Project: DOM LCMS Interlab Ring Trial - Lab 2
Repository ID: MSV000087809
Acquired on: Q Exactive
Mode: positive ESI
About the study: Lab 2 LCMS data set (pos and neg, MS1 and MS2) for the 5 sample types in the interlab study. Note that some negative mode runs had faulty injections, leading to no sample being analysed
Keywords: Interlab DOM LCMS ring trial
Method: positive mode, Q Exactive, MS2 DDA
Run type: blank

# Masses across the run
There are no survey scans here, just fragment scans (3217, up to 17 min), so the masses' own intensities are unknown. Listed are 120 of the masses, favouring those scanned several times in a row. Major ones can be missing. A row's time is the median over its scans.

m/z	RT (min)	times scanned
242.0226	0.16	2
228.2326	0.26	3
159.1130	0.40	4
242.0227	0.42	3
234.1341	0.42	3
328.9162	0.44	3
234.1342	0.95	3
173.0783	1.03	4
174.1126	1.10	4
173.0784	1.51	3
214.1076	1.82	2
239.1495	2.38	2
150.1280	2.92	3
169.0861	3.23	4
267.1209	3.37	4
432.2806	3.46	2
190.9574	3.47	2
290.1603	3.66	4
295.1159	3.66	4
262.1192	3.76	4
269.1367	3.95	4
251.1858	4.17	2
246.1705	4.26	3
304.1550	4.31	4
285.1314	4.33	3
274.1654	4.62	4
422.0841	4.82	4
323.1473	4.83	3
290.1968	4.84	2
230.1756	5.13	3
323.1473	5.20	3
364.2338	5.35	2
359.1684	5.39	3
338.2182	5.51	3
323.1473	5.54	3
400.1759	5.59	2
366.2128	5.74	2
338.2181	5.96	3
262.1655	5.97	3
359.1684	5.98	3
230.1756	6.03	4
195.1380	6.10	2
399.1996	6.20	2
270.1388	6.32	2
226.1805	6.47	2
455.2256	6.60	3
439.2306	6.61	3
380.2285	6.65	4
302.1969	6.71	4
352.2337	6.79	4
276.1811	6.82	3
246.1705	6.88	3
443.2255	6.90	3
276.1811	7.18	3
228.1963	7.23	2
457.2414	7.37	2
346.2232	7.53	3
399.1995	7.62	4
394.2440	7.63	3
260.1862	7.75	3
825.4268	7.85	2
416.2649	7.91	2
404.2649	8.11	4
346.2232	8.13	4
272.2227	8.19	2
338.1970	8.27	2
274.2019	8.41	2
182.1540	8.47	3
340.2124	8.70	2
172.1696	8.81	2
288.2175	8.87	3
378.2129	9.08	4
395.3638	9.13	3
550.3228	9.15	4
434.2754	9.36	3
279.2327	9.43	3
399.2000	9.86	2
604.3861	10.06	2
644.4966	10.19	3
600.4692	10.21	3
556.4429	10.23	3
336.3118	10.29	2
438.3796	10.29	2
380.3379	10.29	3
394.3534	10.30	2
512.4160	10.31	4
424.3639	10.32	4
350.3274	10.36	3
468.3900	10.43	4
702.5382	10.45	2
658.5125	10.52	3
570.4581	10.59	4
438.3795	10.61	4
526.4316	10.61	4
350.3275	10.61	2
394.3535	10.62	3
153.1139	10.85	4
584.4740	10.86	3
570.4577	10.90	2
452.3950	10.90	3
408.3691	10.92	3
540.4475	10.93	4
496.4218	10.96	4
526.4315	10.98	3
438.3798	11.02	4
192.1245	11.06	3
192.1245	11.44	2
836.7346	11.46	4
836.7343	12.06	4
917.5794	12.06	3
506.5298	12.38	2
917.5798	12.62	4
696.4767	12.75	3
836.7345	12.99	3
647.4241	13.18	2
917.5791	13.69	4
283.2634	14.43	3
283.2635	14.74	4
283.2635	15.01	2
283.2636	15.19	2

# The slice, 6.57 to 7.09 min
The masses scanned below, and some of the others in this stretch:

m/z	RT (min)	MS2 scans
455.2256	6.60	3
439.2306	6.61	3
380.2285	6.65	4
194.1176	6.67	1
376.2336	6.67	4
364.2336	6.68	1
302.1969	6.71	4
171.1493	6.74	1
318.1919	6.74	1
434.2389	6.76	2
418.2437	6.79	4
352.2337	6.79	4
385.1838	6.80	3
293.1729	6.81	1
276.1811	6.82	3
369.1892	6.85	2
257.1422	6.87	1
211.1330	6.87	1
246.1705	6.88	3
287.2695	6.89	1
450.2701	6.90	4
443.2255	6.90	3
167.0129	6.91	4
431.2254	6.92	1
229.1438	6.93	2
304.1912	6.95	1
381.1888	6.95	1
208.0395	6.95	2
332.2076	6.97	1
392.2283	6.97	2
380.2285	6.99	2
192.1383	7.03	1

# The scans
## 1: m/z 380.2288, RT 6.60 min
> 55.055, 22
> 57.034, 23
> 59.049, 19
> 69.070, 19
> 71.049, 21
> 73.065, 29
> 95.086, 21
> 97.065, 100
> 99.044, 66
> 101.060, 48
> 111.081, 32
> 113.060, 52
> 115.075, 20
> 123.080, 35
C17H34NO8+; most likely C17H30O8 as [M+NH4]+. No structure assigned.
Peaks: 115.075 C6H11O2+; 113.060 C6H9O2+; 111.081 C7H11O+; 101.060 C5H9O2+; 99.044 C5H7O2+; 97.065 C6H9O+; 95.086 C7H11+; 73.065 C4H9O+; 71.049 C4H7O+; 69.070 C5H9+; 59.049 C3H7O+; 57.034 C3H5O+; 55.055 C4H7+

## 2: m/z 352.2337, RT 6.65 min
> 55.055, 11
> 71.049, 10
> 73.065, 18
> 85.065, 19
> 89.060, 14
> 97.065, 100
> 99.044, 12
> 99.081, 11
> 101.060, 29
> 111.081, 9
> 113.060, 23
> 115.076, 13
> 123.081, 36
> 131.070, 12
C16H34NO7+; most likely C16H30O7 as [M+NH4]+. No structure assigned. Likely class: Organooxygen compounds.
Peaks: 131.070 C6H11O3+; 115.076 C6H11O2+; 113.060 C6H9O2+; 111.081 C7H11O+; 101.060 C5H9O2+; 99.081 C6H11O+; 99.044 C5H7O2+; 97.065 C6H9O+; 89.060 C4H9O2+; 85.065 C5H9O+; 73.065 C4H9O+; 71.049 C4H7O+; 55.055 C4H7+

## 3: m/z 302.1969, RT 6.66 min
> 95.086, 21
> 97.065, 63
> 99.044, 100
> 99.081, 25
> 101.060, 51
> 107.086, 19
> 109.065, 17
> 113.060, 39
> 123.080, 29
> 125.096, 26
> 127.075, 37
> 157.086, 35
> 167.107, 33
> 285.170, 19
Ion formula C15H28NO5+; adduct and structure open.
Peaks: 285.170 C15H25O5+ (NH3 lost); 167.107 C10H15O2+; 157.086 C8H13O3+; 127.075 C7H11O2+; 125.096 C8H13O+; 113.060 C6H9O2+; 109.065 C7H9O+; 107.086 C8H11+; 101.060 C5H9O2+; 99.081 C6H11O+; 99.044 C5H7O2+; 97.065 C6H9O+; 95.086 C7H11+

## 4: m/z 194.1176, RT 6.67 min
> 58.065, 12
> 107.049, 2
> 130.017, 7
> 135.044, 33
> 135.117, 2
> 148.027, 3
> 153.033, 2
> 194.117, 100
Tentatively (4-carboxyphenyl)methyl-trimethylazanium, C[N+](C)(C)Cc1ccc(C(=O)O)cc1 or a related isomer (C11H16NO2, [M]+).
Chance of each structure for C11H16NO2 [M]+: 0.34 (4-carboxyphenyl)methyl-trimethylazanium, C[N+](C)(C)Cc1ccc(C(=O)O)cc1; 0.06 (3-carboxyphenyl)methyl-trimethylazanium, C[N+](C)(C)Cc1cccc(C(=O)O)c1; 0.60 other
Peaks: 194.117 precursor; 135.117 C10H15+ (CHNO2 lost); 135.044 C8H7O2+ (C3H9N lost); 107.049 C7H7O+ (C4H9NO lost); 58.065 C3H8N+

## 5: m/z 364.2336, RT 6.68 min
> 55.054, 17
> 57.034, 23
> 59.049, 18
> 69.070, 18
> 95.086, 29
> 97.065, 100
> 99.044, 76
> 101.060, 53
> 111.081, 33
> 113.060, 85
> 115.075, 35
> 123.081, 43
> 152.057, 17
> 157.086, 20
C17H34NO7+; most likely C17H30O7 as [M+NH4]+. No structure assigned.
Peaks: 157.086 C8H13O3+; 115.075 C6H11O2+; 113.060 C6H9O2+; 111.081 C7H11O+; 101.060 C5H9O2+; 99.044 C5H7O2+; 97.065 C6H9O+; 95.086 C7H11+; 69.070 C5H9+; 59.049 C3H7O+; 57.034 C3H5O+; 55.054 C4H7+

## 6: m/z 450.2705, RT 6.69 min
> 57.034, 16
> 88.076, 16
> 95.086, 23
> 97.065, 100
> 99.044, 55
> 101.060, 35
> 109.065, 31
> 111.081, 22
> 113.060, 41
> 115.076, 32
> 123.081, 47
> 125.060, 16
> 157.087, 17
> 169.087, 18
C21H40NO9+; most likely C21H36O9 as [M+NH4]+. No structure assigned.
Peaks: 169.087 C9H13O3+; 157.087 C8H13O3+; 125.060 C7H9O2+; 115.076 C6H11O2+; 113.060 C6H9O2+; 111.081 C7H11O+; 109.065 C7H9O+; 101.060 C5H9O2+; 99.044 C5H7O2+; 97.065 C6H9O+; 95.086 C7H11+; 57.034 C3H5O+

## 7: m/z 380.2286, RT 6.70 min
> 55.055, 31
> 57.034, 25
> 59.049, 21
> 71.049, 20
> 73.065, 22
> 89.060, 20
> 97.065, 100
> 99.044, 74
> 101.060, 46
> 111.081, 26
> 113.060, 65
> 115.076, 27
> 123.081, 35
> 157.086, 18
C17H34NO8+; most likely C17H30O8 as [M+NH4]+. No structure assigned.
Peaks: 157.086 C8H13O3+; 115.076 C6H11O2+; 113.060 C6H9O2+; 111.081 C7H11O+; 101.060 C5H9O2+; 99.044 C5H7O2+; 97.065 C6H9O+; 89.060 C4H9O2+; 73.065 C4H9O+; 71.049 C4H7O+; 59.049 C3H7O+; 57.034 C3H5O+; 55.055 C4H7+

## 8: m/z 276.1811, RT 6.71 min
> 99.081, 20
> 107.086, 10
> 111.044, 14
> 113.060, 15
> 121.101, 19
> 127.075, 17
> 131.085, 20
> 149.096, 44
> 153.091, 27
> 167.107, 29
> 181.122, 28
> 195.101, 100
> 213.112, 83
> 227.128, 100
Ion formula C13H26NO5+; adduct and structure open.
Peaks: 227.128 C12H19O4+; 213.112 C11H17O4+; 195.101 C11H15O3+; 181.122 C11H17O2+; 167.107 C10H15O2+; 149.096 C10H13O+; 131.085 C10H11+; 127.075 C7H11O2+; 113.060 C6H9O2+; 111.044 C6H7O2+; 107.086 C8H11+; 99.081 C6H11O+

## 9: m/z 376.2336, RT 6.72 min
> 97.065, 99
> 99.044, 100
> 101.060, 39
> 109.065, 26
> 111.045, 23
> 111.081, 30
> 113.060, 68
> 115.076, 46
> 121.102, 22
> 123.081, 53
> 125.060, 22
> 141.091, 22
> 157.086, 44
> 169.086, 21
C18H34NO7+; most likely C18H30O7 as [M+NH4]+. No structure assigned.
Peaks: 169.086 C9H13O3+; 157.086 C8H13O3+; 141.091 C8H13O2+; 125.060 C7H9O2+; 115.076 C6H11O2+; 113.060 C6H9O2+; 111.081 C7H11O+; 111.045 C6H7O2+; 109.065 C7H9O+; 101.060 C5H9O2+; 99.044 C5H7O2+; 97.065 C6H9O+

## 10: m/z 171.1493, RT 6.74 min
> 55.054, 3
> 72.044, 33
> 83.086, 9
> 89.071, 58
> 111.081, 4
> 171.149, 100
C9H19N2O+; most likely C9H18N2O as [M+H]+. No structure assigned.
Chance of each structure for C9H18N2O [M+H]+: 0.28 3-Cyclohexyl-1,1-dimethylurea, CN(C)C(=O)NC1CCCCC1; 0.72 other
Peaks: 171.149 precursor; 111.081 C7H11O+ (C2H8N2 lost); 89.071 C3H9N2O+ (C6H10 lost); 83.086 C6H11+ (C3H8N2O lost); 72.044 C3H6NO+ (C6H13N lost); 55.054 C4H7+

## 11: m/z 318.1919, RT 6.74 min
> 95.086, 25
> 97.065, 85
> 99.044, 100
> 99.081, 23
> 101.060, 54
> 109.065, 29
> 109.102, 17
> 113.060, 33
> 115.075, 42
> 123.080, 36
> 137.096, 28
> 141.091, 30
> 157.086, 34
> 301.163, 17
Ion formula C15H28NO6+; adduct and structure open.
Peaks: 157.086 C8H13O3+; 141.091 C8H13O2+; 115.075 C6H11O2+; 113.060 C6H9O2+; 109.102 C8H13+; 109.065 C7H9O+; 101.060 C5H9O2+; 99.081 C6H11O+; 99.044 C5H7O2+; 97.065 C6H9O+; 95.086 C7H11+

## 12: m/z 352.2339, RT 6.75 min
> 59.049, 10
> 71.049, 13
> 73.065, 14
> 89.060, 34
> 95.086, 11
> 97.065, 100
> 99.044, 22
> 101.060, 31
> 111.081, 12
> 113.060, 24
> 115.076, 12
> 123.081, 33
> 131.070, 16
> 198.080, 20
C16H34NO7+; most likely C16H30O7 as [M+NH4]+. No structure assigned. Likely class: Organooxygen compounds.
Peaks: 131.070 C6H11O3+; 115.076 C6H11O2+; 113.060 C6H9O2+; 111.081 C7H11O+; 101.060 C5H9O2+; 99.044 C5H7O2+; 97.065 C6H9O+; 95.086 C7H11+; 89.060 C4H9O2+; 73.065 C4H9O+; 71.049 C4H7O+; 59.049 C3H7O+

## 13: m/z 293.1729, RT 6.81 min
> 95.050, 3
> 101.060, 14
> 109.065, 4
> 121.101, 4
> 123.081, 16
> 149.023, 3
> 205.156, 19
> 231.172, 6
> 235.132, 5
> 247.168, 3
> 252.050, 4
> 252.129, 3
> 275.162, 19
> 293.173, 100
Ion formula probably C15H26NaO4+.
Peaks: 293.173 precursor; 275.162 C15H24NaO3+ (H2O lost); 247.168 C14H24NaO2+ (CH2O2 lost); 231.172 C14H24NaO+ (CH2O3 lost); 205.156 C12H22NaO+ (C3H4O3 lost); 109.065 C7H9O+; 101.060 C5H9O2+; 95.050 C6H7O+

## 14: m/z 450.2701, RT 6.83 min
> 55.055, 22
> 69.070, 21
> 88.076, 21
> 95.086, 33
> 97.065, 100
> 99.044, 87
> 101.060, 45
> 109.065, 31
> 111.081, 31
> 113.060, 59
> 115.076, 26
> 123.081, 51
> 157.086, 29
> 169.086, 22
Ion formula C21H40NO9+; adduct and structure open.
Peaks: 169.086 C9H13O3+; 157.086 C8H13O3+; 115.076 C6H11O2+; 113.060 C6H9O2+; 111.081 C7H11O+; 109.065 C7H9O+; 101.060 C5H9O2+; 99.044 C5H7O2+; 97.065 C6H9O+; 95.086 C7H11+; 69.070 C5H9+; 55.055 C4H7+

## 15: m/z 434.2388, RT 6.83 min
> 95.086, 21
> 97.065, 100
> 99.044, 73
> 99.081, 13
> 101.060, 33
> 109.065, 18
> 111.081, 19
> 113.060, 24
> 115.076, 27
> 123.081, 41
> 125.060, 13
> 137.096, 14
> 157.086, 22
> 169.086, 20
Ion formula probably C20H36NO9+.
Peaks: 169.086 C9H13O3+; 157.086 C8H13O3+; 125.060 C7H9O2+; 115.076 C6H11O2+; 113.060 C6H9O2+; 111.081 C7H11O+; 109.065 C7H9O+; 101.060 C5H9O2+; 99.081 C6H11O+; 99.044 C5H7O2+; 97.065 C6H9O+; 95.086 C7H11+

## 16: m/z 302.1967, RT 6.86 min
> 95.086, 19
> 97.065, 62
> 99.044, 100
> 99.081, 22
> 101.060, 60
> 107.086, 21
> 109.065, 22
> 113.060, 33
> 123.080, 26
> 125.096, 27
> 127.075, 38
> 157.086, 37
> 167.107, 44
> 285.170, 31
Ion formula C15H28NO5+; adduct and structure open.
Peaks: 285.170 C15H25O5+ (NH3 lost); 167.107 C10H15O2+; 157.086 C8H13O3+; 127.075 C7H11O2+; 125.096 C8H13O+; 113.060 C6H9O2+; 109.065 C7H9O+; 107.086 C8H11+; 101.060 C5H9O2+; 99.081 C6H11O+; 99.044 C5H7O2+; 97.065 C6H9O+; 95.086 C7H11+

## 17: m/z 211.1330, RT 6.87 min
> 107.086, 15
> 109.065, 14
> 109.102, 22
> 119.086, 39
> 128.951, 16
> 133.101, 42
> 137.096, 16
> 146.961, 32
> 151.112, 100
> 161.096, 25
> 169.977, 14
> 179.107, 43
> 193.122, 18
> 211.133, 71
Ion formula C12H19O3+; adduct and structure open.
Peaks: 211.133 precursor; 193.122 C12H17O2+ (H2O lost); 179.107 C11H15O2+ (CH4O lost); 161.096 C11H13O+; 151.112 C10H15O+ (C2H4O2 lost); 133.101 C10H13+ (C2H6O3 lost); 119.086 C9H11+ (C3H8O3 lost); 109.102 C8H13+; 109.065 C7H9O+; 107.086 C8H11+

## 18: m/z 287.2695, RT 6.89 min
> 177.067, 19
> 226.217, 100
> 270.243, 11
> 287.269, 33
C16H35N2O2+; most likely C16H34N2O2 as [M+H]+. No structure assigned.
Peaks: 287.269 precursor; 270.243 C16H32NO2+ (NH3 lost); 226.217 C14H28NO+ (C2H7NO lost)

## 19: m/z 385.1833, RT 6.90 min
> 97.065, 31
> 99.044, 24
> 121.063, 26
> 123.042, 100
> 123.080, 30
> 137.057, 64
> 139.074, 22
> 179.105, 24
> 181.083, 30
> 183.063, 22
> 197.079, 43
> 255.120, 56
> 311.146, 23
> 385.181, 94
Low-mass fragments fit 99.044 C5H7O2+, 97.065 C6H9O+. Ranked ion formulas (unconfirmed): C17H30NaO8+, score 0.18.

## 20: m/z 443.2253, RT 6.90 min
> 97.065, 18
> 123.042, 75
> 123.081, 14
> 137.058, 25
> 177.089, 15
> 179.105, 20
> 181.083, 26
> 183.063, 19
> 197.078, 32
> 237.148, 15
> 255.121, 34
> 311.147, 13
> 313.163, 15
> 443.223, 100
Low-mass fragments fit 97.065 C6H9O+.

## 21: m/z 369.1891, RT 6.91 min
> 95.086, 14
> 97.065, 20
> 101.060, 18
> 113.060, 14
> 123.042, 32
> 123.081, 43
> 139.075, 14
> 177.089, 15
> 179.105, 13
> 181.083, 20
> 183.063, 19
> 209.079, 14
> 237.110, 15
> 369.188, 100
C17H30NaO7+; most likely C17H30O7 as [M+Na]+. No structure assigned.
Peaks: 369.188 precursor; 237.110 C11H18NaO4+; 209.079 C9H14NaO4+; 183.063 C7H12NaO4+; 181.083 C8H14NaO3+; 179.105 C9H16NaO2+; 177.089 C9H14NaO2+; 123.042 C5H8NaO2+; 113.060 C6H9O2+; 101.060 C5H9O2+; 97.065 C6H9O+; 95.086 C7H11+

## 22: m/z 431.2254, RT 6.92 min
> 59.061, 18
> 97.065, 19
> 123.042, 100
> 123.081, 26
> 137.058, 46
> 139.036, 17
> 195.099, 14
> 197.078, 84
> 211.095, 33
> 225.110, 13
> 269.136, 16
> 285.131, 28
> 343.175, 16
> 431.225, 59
Low-mass fragments fit 97.065 C6H9O+, 59.061 C2H7N2+.

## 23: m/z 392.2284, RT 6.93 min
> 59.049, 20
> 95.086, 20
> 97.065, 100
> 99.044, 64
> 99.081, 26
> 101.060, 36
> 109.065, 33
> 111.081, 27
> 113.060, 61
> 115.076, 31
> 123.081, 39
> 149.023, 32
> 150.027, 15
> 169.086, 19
Ion formula probably C18H34NO8+.
Peaks: 169.086 C9H13O3+; 149.023 C8H5O3+; 115.076 C6H11O2+; 113.060 C6H9O2+; 111.081 C7H11O+; 109.065 C7H9O+; 101.060 C5H9O2+; 99.081 C6H11O+; 99.044 C5H7O2+; 97.065 C6H9O+; 95.086 C7H11+; 59.049 C3H7O+

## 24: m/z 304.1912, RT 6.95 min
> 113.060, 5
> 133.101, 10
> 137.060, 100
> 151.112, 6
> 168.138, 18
Ion formula C18H26NO3+; adduct and structure open. Likely class: Phenols.
Peaks: 168.138 C10H18NO+; 151.112 C10H15O+; 137.060 C8H9O2+; 133.101 C10H13+; 113.060 C6H9O2+

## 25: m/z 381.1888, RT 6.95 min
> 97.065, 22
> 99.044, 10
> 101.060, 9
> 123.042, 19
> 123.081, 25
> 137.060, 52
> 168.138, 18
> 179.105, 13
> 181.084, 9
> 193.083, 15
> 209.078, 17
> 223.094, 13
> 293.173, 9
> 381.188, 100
Ion formula probably C18H30NaO7+.
Peaks: 381.188 precursor; 293.173 C15H26NaO4+ (C3H4O3 lost); 223.094 C10H16NaO4+; 209.078 C9H14NaO4+; 193.083 C9H14NaO3+; 181.084 C8H14NaO3+; 179.105 C9H16NaO2+; 137.060 C8H9O2+; 123.042 C5H8NaO2+; 101.060 C5H9O2+; 99.044 C5H7O2+; 97.065 C6H9O+

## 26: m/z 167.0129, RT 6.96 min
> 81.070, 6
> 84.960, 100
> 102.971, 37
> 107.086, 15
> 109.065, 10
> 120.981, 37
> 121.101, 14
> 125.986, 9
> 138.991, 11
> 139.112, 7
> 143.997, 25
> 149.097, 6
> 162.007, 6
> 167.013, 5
Reads as inorganic or metal-containing ion. A better scan would help confirm this.

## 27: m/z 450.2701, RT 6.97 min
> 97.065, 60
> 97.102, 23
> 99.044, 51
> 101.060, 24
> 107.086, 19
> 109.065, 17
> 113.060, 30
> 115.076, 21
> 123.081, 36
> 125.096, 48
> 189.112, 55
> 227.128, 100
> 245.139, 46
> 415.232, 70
Ion formula probably C21H40NO9+.
Peaks: 415.232 C21H35O8+ (H2O + NH3 lost); 245.139 C12H21O5+; 227.128 C12H19O4+; 189.112 C9H17O4+; 125.096 C8H13O+; 115.076 C6H11O2+; 113.060 C6H9O2+; 109.065 C7H9O+; 107.086 C8H11+; 101.060 C5H9O2+; 99.044 C5H7O2+; 97.102 C7H13+; 97.065 C6H9O+

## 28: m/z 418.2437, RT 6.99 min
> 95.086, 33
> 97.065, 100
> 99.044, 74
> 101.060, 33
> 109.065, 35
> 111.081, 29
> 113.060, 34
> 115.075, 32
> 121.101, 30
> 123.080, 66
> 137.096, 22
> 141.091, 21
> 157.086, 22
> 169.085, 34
Ion formula probably C20H36NO8+.
Peaks: 157.086 C8H13O3+; 141.091 C8H13O2+; 115.075 C6H11O2+; 113.060 C6H9O2+; 111.081 C7H11O+; 109.065 C7H9O+; 101.060 C5H9O2+; 99.044 C5H7O2+; 97.065 C6H9O+; 95.086 C7H11+

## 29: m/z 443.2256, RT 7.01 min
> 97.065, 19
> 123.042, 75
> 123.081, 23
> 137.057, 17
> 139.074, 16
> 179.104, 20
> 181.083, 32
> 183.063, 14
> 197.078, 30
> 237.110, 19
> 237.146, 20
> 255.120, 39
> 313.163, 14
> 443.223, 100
C20H36NaO9+; most likely C20H36O9 as [M+Na]+. No structure assigned.
Peaks: 443.223 precursor; 313.163 C14H26NaO6+; 255.120 C11H20NaO5+; 237.146 C12H22NaO3+; 237.110 C11H18NaO4+; 197.078 C8H14NaO4+; 183.063 C7H12NaO4+; 181.083 C8H14NaO3+; 179.104 C9H16NaO2+; 139.074 C6H12NaO2+; 137.057 C6H10NaO2+; 123.042 C5H8NaO2+; 97.065 C6H9O+

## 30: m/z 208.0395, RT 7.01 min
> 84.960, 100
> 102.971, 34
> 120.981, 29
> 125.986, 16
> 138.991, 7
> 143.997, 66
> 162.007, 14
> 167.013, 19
Reads as calcium adduct ion (CaC7H10N3O2+).

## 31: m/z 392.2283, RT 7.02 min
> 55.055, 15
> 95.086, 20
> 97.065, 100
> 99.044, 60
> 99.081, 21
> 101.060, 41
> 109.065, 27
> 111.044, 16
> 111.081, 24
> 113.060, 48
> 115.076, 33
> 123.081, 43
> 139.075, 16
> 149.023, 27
Ion formula probably C18H34NO8+.
Peaks: 149.023 C8H5O3+; 139.075 C8H11O2+; 115.076 C6H11O2+; 113.060 C6H9O2+; 111.081 C7H11O+; 111.044 C6H7O2+; 109.065 C7H9O+; 101.060 C5H9O2+; 99.081 C6H11O+; 99.044 C5H7O2+; 97.065 C6H9O+; 95.086 C7H11+; 55.055 C4H7+

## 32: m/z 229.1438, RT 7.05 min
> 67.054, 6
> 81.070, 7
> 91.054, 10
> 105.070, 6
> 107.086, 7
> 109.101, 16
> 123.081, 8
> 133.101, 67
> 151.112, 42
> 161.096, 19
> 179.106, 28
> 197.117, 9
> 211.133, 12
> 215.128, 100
Ion formula C12H21O4+; adduct and structure open.
Peaks: 215.128 C11H19O4+ (CH2 lost); 211.133 C12H19O3+ (H2O lost); 197.117 C11H17O3+ (CH4O lost); 179.106 C11H15O2+; 161.096 C11H13O+; 151.112 C10H15O+ (C2H6O3 lost); 133.101 C10H13+; 109.101 C8H13+; 107.086 C8H11+; 105.070 C8H9+; 91.054 C7H7+; 81.070 C6H9+; 67.054 C5H7+

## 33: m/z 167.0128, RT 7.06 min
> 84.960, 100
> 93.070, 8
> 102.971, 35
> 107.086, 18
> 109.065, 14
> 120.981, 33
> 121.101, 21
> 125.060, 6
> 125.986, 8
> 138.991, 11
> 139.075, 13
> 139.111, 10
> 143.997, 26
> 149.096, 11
Reads as inorganic or metal-containing ion. A better scan would help confirm this.

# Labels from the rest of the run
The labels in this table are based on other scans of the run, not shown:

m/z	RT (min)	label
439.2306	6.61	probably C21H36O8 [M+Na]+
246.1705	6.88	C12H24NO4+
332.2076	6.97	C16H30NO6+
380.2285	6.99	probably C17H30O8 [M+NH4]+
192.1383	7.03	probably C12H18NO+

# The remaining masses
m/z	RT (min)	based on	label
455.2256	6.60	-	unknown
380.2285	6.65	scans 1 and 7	probably C17H30O8 [M+NH4]+
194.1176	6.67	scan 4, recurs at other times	tentatively (4-carboxyphenyl)methyl-trimethylazanium or an isomer, C11H16NO2 [M]+, usually a lab contaminant (perhaps background, or a peak's tail)
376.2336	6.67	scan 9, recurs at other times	probably C18H30O7 [M+NH4]+ (perhaps background, or a peak's tail)
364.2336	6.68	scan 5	probably C17H30O7 [M+NH4]+
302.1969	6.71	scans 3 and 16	C15H28NO5+
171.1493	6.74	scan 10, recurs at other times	probably C9H18N2O [M+H]+ (perhaps background, or a peak's tail)
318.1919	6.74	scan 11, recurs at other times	C15H28NO6+ (perhaps background, or a peak's tail)
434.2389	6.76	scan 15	tentatively C20H36NO9+
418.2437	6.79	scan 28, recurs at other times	tentatively C20H36NO8+ (perhaps background, or a peak's tail)
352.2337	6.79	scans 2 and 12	probably C16H30O7 [M+NH4]+
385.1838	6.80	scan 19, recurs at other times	unknown (perhaps background, or a peak's tail)
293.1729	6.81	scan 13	tentatively C15H26NaO4+
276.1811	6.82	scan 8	C13H26NO5+
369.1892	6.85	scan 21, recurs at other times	probably C17H30O7 [M+Na]+ (perhaps background, or a peak's tail)
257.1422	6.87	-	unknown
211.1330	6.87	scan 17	C12H19O3+
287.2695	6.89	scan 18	probably C16H34N2O2 [M+H]+
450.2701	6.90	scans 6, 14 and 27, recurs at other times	probably C21H36O9 [M+NH4]+ (perhaps background, or a peak's tail)
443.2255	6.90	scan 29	probably C20H36O9 [M+Na]+
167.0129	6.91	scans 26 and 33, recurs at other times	probably an inorganic or metal-containing ion (perhaps background, or a peak's tail)
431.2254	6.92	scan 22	unknown
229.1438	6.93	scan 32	C12H21O4+
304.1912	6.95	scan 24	C18H26NO3+
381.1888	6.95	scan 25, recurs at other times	tentatively C18H30NaO7+ (perhaps background, or a peak's tail)
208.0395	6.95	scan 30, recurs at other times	probably a calcium adduct ion (perhaps background, or a peak's tail)
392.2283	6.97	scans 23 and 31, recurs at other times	tentatively C18H34NO8+ (perhaps background, or a peak's tail)